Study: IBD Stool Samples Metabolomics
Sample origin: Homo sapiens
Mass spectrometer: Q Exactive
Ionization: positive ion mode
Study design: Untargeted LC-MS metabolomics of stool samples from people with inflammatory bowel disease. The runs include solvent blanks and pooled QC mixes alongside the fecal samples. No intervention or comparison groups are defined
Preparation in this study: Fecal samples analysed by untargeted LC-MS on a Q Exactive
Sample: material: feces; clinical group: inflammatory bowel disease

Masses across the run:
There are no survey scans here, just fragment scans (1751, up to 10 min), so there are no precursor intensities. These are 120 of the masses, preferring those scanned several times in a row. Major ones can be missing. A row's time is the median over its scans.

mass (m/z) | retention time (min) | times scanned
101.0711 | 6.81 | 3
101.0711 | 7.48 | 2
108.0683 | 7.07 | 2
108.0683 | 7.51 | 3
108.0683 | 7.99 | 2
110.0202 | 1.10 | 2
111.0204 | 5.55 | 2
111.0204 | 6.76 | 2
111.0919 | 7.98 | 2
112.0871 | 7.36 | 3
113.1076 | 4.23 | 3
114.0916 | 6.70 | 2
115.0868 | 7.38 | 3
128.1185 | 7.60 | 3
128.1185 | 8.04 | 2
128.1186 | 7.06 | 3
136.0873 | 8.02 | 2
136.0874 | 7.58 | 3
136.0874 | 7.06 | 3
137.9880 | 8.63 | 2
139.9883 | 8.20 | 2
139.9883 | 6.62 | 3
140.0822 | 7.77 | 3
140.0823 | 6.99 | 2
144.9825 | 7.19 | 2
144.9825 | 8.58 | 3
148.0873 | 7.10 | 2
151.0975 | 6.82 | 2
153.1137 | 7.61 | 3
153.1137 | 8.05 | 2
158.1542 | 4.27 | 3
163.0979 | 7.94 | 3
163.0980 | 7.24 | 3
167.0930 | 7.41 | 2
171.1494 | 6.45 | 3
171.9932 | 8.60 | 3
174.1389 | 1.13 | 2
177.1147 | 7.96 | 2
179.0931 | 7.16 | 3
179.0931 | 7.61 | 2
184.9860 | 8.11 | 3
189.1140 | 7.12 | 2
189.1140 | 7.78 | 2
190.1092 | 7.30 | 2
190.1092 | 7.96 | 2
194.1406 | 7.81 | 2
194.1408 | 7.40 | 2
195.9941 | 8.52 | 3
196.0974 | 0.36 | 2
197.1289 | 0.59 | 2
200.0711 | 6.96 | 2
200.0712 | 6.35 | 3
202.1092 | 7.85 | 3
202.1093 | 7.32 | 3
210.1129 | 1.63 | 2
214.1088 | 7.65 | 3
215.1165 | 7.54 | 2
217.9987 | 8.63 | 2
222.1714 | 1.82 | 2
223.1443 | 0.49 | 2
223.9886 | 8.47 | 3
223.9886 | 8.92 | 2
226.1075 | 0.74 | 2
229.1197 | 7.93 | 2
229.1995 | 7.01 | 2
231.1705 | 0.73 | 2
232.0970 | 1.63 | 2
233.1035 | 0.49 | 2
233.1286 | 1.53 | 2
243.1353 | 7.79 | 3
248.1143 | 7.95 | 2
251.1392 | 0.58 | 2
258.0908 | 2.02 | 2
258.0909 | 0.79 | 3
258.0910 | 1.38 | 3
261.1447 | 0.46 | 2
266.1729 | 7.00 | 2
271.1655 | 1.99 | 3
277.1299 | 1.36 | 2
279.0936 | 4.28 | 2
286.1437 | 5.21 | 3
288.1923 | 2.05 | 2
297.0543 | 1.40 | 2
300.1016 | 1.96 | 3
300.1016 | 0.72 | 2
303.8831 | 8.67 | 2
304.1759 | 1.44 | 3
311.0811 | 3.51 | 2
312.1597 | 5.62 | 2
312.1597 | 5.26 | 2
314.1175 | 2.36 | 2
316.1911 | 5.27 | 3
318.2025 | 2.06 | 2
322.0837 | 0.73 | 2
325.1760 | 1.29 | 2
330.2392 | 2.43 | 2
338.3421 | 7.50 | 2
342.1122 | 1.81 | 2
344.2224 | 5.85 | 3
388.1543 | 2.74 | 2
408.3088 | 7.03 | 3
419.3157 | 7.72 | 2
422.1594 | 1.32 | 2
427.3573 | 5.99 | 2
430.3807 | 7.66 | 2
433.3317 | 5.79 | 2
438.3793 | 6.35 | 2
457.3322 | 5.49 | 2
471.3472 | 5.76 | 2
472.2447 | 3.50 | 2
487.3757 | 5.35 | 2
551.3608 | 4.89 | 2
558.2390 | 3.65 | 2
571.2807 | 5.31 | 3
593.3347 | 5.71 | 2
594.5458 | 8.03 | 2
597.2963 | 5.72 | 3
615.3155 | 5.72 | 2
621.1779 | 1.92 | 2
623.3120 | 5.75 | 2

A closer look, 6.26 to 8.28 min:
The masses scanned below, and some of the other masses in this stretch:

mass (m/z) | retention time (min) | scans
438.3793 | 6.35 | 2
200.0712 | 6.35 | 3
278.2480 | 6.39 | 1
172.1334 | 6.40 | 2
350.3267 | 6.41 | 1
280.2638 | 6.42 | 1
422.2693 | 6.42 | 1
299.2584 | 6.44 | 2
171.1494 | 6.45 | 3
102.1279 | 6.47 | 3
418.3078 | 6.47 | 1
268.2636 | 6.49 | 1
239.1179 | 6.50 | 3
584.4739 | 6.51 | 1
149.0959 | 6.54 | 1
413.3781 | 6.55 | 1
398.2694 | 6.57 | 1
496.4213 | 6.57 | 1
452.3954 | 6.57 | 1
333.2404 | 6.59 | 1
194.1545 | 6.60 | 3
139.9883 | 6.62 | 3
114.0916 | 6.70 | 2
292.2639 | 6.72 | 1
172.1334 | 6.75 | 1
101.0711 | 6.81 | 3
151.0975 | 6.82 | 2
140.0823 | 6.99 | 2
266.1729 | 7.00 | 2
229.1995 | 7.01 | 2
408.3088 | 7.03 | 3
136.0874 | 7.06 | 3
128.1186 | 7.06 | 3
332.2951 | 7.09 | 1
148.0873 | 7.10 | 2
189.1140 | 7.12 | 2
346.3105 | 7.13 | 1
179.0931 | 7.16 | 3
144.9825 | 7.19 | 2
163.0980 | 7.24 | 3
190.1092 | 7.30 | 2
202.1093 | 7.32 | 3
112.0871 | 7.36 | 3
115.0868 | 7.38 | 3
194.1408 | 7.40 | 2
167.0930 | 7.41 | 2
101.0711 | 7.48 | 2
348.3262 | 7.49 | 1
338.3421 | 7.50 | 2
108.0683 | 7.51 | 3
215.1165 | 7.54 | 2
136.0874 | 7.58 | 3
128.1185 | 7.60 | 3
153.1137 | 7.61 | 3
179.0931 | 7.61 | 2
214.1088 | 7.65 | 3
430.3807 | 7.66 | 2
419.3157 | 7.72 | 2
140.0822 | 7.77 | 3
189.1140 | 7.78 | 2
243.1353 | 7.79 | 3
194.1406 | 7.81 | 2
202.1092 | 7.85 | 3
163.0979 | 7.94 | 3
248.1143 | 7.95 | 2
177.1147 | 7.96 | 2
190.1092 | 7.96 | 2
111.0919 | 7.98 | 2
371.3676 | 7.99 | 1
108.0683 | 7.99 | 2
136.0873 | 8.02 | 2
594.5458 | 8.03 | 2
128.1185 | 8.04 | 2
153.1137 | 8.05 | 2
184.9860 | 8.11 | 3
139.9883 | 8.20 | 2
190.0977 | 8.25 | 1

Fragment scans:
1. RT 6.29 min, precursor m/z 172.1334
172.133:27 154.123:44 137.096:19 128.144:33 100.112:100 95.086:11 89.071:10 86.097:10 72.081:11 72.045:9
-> [M+H]+ of C9H17NO2, probably gabapentin, NCC1(CC(=O)O)CCCCC1. (p = 0.78).
Candidates for C9H17NO2 [M+H]+, with the chance of each: gabapentin, NCC1(CC(=O)O)CCCCC1 78%; something else 22%
Peak assignments: 72.045 = C3H6NO+ loss of C6H12O; 72.081 = C4H10N+ loss of C5H8O2; 86.097 = C5H12N+ loss of C4H6O2; 95.086 = C7H11+ loss of C2H7NO2; 100.112 = C6H14N+ loss of C3H4O2; 128.144 = C8H18N+ loss of CO2; 137.096 = C9H13O+ loss of H2O + NH3; 154.123 = C9H16NO+ loss of H2O; 172.133 = C9H18NO2+ precursor

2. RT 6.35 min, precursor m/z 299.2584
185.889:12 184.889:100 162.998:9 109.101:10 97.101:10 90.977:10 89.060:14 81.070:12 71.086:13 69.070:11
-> Composition C18H35O3+; not identified further. Some main peaks are unassigned, so the spectrum may be mixed.

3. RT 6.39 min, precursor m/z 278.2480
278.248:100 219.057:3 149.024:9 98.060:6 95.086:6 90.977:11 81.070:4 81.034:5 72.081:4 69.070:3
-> Ion C18H32NO+, likely [M+H]+ of C18H31NO; structure open. (p = 0.75).
Peak assignments: 69.070 = C5H9+; 72.081 = C4H10N+; 81.034 = C5H5O+ loss of C13H27N; 81.070 = C6H9+ loss of C12H23NO; 95.086 = C7H11+ loss of C11H21NO; 98.060 = C5H8NO+ loss of C13H24; 278.248 = C18H32NO+ precursor

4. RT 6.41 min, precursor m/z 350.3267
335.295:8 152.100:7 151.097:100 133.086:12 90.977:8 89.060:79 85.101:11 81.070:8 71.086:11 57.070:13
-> Tentatively 2-[2-(2-tridecoxyethoxy)ethoxy]ethanol, CCCCCCCCCCCCCOCCOCCOCCO or a related isomer (C19H40O4, [M+NH4]+). (p = 0.56). Likely class: Organooxygen compounds.
Peak assignments: 57.070 = C4H9+; 71.086 = C5H11+; 81.070 = C6H9+; 85.101 = C6H13+; 151.097 = C6H15O4+ loss of C13H29N

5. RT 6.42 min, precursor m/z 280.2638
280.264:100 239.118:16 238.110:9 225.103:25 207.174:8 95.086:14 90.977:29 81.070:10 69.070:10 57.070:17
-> Tentative composition C18H34NO+. Another ion of the same compound would help confirm this.

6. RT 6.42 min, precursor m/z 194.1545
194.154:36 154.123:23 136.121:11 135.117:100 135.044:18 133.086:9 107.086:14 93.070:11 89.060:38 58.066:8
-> Tentative composition C12H20NO+. The call may need more than this one scan. (p = 0.73).
Peak assignments: 58.066 = C3H8N+ loss of C9H12O; 93.070 = C7H9+ loss of C5H11NO; 107.086 = C8H11+ loss of C4H9NO; 135.117 = C10H15+ loss of C2H5NO; 154.123 = C9H16NO+ loss of C3H4; 194.154 = C12H20NO+ precursor

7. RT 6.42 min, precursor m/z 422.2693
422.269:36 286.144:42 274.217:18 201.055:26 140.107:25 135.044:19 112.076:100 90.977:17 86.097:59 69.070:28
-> Ion C27H36NO3+, likely [M+H]+ of C27H35NO3; structure open. (p = 0.78).
Candidates for C27H35NO3 [M+H]+, with the chance of each: CC(C)=CCCC1=CCC(C=Cc2ccc3c(c2)OCO3)C(C(=O)N2CCCCC2)C1 (in silico) 10%; something else 90%
Peak assignments: 69.070 = C5H9+; 86.097 = C5H12N+; 112.076 = C6H10NO+; 135.044 = C8H7O2+; 140.107 = C8H14NO+; 201.055 = C12H9O3+; 274.217 = C18H28NO+ loss of C9H8O2; 286.144 = C17H20NO3+ loss of C10H16; 422.269 = C27H36NO3+ precursor

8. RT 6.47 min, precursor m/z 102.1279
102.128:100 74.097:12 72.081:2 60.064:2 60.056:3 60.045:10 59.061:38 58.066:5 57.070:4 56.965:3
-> Composition C6H16N+; not identified further.

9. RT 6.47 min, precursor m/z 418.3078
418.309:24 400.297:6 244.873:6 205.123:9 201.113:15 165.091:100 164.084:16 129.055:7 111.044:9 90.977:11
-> Tentative formulas, best first: C22H45NO4P+, score 0.37; C24H40N3O3+, score 0.10. Fragments with one fitting formula: 165.091 C10H13O2+, 129.055 C6H9O3+, 111.044 C6H7O2+.

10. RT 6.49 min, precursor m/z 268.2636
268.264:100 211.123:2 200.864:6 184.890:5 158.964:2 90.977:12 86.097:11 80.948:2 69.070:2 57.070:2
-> Tentative composition C17H34NO+. This scan alone may not settle the call.

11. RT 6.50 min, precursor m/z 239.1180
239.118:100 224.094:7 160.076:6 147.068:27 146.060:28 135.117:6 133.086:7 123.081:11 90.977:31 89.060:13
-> Tentative composition C15H15N2O+. The call may need more than this one scan. (p = 0.84).
Peak assignments: 123.081 = C8H11O+ loss of C7H4N2; 146.060 = C9H8NO+ loss of C6H7N; 147.068 = C9H9NO+•; 160.076 = C10H10NO+ loss of C5H5N; 224.094 = C14H12N2O+•; 239.118 = C15H15N2O+ precursor

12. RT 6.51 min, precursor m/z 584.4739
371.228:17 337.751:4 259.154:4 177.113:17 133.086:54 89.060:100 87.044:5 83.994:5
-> Tentatively CCCCCCCCCCCCCCOCCOCCOCCOCCOCCOCCOCCOCCO or a related isomer (C30H62O9, [M+NH4]+). (p = 0.59). Likely class: Organooxygen compounds.
Peak assignments: 87.044 = C4H7O2+; 89.060 = C4H9O2+; 133.086 = C6H13O3+; 177.113 = C8H17O4+; 259.154 = C13H23O5+; 371.228 = C16H35O9+

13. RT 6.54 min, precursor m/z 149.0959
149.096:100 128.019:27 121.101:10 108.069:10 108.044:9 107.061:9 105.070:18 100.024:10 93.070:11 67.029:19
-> Tentative composition C10H13O+. This scan alone may not settle the call.

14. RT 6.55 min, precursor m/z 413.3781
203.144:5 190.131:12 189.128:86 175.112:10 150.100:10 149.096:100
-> Composition C29H49O+; not identified further. (p = 1.00). Likely class: Prenol lipids.
Peak assignments: 149.096 = C10H13O+; 175.112 = C12H15O+; 189.128 = C13H17O+; 203.144 = C14H19O+

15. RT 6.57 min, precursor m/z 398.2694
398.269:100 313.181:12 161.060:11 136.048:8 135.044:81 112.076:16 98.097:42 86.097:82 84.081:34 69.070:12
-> Ion C25H36NO3+, likely [M+H]+ of C25H35NO3; structure open. (p = 0.96).
Candidates for C25H35NO3 [M+H]+, with the chance of each: O=C(C=CCCCCCCCCC=Cc1ccc2c(c1)OCO2)N1CCCCC1 48%; something else 52%
Peak assignments: 69.070 = C5H9+; 84.081 = C5H10N+; 86.097 = C5H12N+; 98.097 = C6H12N+; 112.076 = C6H10NO+; 135.044 = C8H7O2+; 161.060 = C10H9O2+; 313.181 = C20H25O3+ loss of C5H11N; 398.269 = C25H36NO3+ precursor

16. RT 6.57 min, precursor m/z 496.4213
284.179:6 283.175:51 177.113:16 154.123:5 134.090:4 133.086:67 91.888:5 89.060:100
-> Ion C26H58NO7+, likely [M+NH4]+ of C26H54O7; structure open. (p = 0.90). Likely class: Organooxygen compounds.
Peak assignments: 154.123 = C9H16NO+; 283.175 = C12H27O7+

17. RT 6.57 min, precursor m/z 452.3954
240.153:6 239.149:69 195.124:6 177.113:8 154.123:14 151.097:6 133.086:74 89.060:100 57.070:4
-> Likely CCCCCCCCCCCCCCOCCOCCOCCOCCOCCO or a close isomer (C24H50O6, [M+NH4]+). (p = 0.74).
Peak assignments: 57.070 = C4H9+; 151.097 = C6H15O4+; 154.123 = C9H16NO+; 195.124 = C8H19O5+; 239.149 = C10H23O6+

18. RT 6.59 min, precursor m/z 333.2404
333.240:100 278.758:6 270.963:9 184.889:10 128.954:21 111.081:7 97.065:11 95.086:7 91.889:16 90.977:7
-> Composition C19H34NaO3+; not identified further. Another ion of the same compound would help confirm this.

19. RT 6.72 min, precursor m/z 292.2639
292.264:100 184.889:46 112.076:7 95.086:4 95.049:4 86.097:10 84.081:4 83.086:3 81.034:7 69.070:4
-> Fragments with one fitting formula: 112.076 C6H10NO+, 95.086 C7H11+, 95.049 C6H7O+, 86.097 C5H12N+, 84.081 C5H10N+, 83.086 C6H11+, 81.034 C5H5O+, 69.070 C5H9+.

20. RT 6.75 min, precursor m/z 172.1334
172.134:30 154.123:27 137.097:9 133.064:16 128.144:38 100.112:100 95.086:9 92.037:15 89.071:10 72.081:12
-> Composition C9H18NO2+; not identified further. (p = 1.00).
Peak assignments: 72.081 = C4H10N+ loss of C5H8O2; 95.086 = C7H11+ loss of C2H7NO2; 100.112 = C6H14N+ loss of C3H4O2; 128.144 = C8H18N+ loss of CO2; 137.097 = C9H13O+ loss of H2O + NH3; 154.123 = C9H16NO+ loss of H2O; 172.134 = C9H18NO2+ precursor

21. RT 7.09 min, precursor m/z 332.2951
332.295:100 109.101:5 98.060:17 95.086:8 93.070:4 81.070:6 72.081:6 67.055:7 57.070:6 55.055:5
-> A weak lead: FA 18:3 amide of pyrrolidine, C22H37NO, [M+H]+. (p = 0.66).
Peak assignments: 55.055 = C4H7+; 57.070 = C4H9+; 67.055 = C5H7+; 72.081 = C4H10N+; 81.070 = C6H9+; 93.070 = C7H9+; 95.086 = C7H11+; 98.060 = C5H8NO+; 109.101 = C8H13+; 332.295 = C22H38NO+ precursor

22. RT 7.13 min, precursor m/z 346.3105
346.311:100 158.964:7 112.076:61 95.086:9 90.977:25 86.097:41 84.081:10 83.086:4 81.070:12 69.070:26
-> Ion C23H40NO+, likely [M+H]+ of C23H39NO; structure open. (p = 0.94).
Peak assignments: 69.070 = C5H9+; 81.070 = C6H9+; 83.086 = C6H11+; 84.081 = C5H10N+; 86.097 = C5H12N+; 95.086 = C7H11+; 112.076 = C6H10NO+; 346.311 = C23H40NO+ precursor

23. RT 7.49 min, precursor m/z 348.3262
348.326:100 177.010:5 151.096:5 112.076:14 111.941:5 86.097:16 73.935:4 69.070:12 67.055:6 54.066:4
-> Composition C23H42NO+; not identified further. (p = 1.00).
Peak assignments: 67.055 = C5H7+; 69.070 = C5H9+; 86.097 = C5H12N+; 112.076 = C6H10NO+; 348.326 = C23H42NO+ precursor

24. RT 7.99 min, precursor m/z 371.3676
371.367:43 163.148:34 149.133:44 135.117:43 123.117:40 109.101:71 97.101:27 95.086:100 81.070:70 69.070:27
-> Composition C27H47+; not identified further. (p = 1.00). Likely class: Steroids and steroid derivatives.
Peak assignments: 69.070 = C5H9+; 81.070 = C6H9+; 95.086 = C7H11+; 97.101 = C7H13+; 109.101 = C8H13+; 123.117 = C9H15+; 135.117 = C10H15+; 149.133 = C11H17+; 163.148 = C12H19+; 371.367 = C27H47+ precursor

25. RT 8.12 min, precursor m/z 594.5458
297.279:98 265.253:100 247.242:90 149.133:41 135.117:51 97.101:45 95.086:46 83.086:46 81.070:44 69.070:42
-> Composition C37H72NO4+; not identified further. (p = 1.00).
Peak assignments: 69.070 = C5H9+; 81.070 = C6H9+; 83.086 = C6H11+; 95.086 = C7H11+; 97.101 = C7H13+; 135.117 = C10H15+; 149.133 = C11H17+; 247.242 = C18H31+; 265.253 = C18H33O+; 297.279 = C19H37O2+

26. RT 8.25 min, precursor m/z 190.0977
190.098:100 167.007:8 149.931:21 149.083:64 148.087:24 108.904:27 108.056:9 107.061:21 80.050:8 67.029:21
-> Tentative composition C10H12N3O+. The call may need more than this one scan.

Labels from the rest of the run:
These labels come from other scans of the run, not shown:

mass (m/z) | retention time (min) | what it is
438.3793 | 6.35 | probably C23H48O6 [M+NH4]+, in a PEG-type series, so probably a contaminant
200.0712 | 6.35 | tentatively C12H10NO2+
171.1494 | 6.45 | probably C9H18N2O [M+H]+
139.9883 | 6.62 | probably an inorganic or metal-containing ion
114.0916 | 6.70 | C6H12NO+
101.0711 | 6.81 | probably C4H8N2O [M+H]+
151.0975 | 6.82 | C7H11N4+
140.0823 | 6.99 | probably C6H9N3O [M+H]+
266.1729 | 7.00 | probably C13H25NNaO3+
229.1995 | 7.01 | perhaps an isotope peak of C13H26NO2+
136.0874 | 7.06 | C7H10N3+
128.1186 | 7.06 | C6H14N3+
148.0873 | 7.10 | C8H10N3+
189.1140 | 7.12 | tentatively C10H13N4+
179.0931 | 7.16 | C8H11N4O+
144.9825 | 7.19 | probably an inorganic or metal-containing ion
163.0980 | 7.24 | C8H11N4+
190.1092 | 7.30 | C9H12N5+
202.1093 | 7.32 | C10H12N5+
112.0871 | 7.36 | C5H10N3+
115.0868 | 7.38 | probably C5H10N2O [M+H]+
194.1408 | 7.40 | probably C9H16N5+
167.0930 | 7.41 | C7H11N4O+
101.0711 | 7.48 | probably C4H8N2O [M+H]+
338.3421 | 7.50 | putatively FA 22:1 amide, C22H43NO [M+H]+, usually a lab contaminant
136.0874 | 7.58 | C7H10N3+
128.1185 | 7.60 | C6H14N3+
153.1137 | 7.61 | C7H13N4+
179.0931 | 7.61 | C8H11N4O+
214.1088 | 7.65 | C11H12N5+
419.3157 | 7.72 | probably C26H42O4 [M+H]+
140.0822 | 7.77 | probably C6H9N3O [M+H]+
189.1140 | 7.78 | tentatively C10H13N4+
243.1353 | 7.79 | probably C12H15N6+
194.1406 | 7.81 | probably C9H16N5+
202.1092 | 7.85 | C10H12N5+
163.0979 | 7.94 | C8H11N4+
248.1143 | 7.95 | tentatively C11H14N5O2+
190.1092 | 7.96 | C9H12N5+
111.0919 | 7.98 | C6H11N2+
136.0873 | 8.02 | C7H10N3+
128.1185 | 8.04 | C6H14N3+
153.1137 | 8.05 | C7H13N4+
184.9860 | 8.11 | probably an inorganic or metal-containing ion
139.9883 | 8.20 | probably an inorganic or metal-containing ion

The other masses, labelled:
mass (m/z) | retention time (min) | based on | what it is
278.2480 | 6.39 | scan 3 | probably C18H31NO [M+H]+
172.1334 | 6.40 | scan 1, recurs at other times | likely gabapentin, C9H17NO2 [M+H]+ (perhaps background, or a peak's tail)
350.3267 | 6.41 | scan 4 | tentatively 2-[2-(2-tridecoxyethoxy)ethoxy]ethanol or an isomer, C19H40O4 [M+NH4]+, usually a lab contaminant
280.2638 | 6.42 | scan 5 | tentatively C18H34NO+
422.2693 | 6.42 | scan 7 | probably C27H35NO3 [M+H]+
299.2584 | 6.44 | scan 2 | probably C18H35O3+ (the spectrum may be mixed)
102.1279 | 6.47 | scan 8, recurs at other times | probably C6H16N+ (perhaps background, or a peak's tail)
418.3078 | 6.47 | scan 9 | unknown
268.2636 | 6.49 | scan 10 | tentatively C17H34NO+
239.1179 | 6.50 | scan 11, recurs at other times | tentatively C15H15N2O+ (perhaps background, or a peak's tail)
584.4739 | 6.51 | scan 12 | tentatively CCCCCCCCCCCCCCOCCOCCOCCOCCOCCOCCOCCOCCO or an isomer, C30H62O9 [M+NH4]+, usually a lab contaminant
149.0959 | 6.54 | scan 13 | tentatively C10H13O+
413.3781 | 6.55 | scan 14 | C29H49O+
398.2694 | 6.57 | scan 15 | probably C25H35NO3 [M+H]+
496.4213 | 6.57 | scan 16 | probably C26H54O7 [M+NH4]+
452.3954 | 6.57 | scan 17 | likely CCCCCCCCCCCCCCOCCOCCOCCOCCOCCO or an isomer, C24H50O6 [M+NH4]+, usually a lab contaminant
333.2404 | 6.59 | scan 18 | probably C19H34NaO3+
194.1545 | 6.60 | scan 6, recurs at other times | tentatively C12H20NO+ (perhaps background, or a peak's tail)
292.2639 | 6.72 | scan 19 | unknown
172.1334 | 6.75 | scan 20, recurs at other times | C9H18NO2+ (perhaps background, or a peak's tail)
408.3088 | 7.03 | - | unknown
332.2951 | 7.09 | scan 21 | tentatively FA 18:3 amide of pyrrolidine, C22H37NO [M+H]+
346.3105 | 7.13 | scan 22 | probably C23H39NO [M+H]+
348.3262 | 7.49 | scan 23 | C23H42NO+
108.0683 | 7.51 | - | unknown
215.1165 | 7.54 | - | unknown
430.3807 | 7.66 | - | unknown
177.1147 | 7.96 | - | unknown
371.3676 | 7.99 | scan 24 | C27H47+
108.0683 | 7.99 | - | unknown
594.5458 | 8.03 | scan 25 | C37H72NO4+
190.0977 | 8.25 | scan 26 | tentatively C10H12N3O+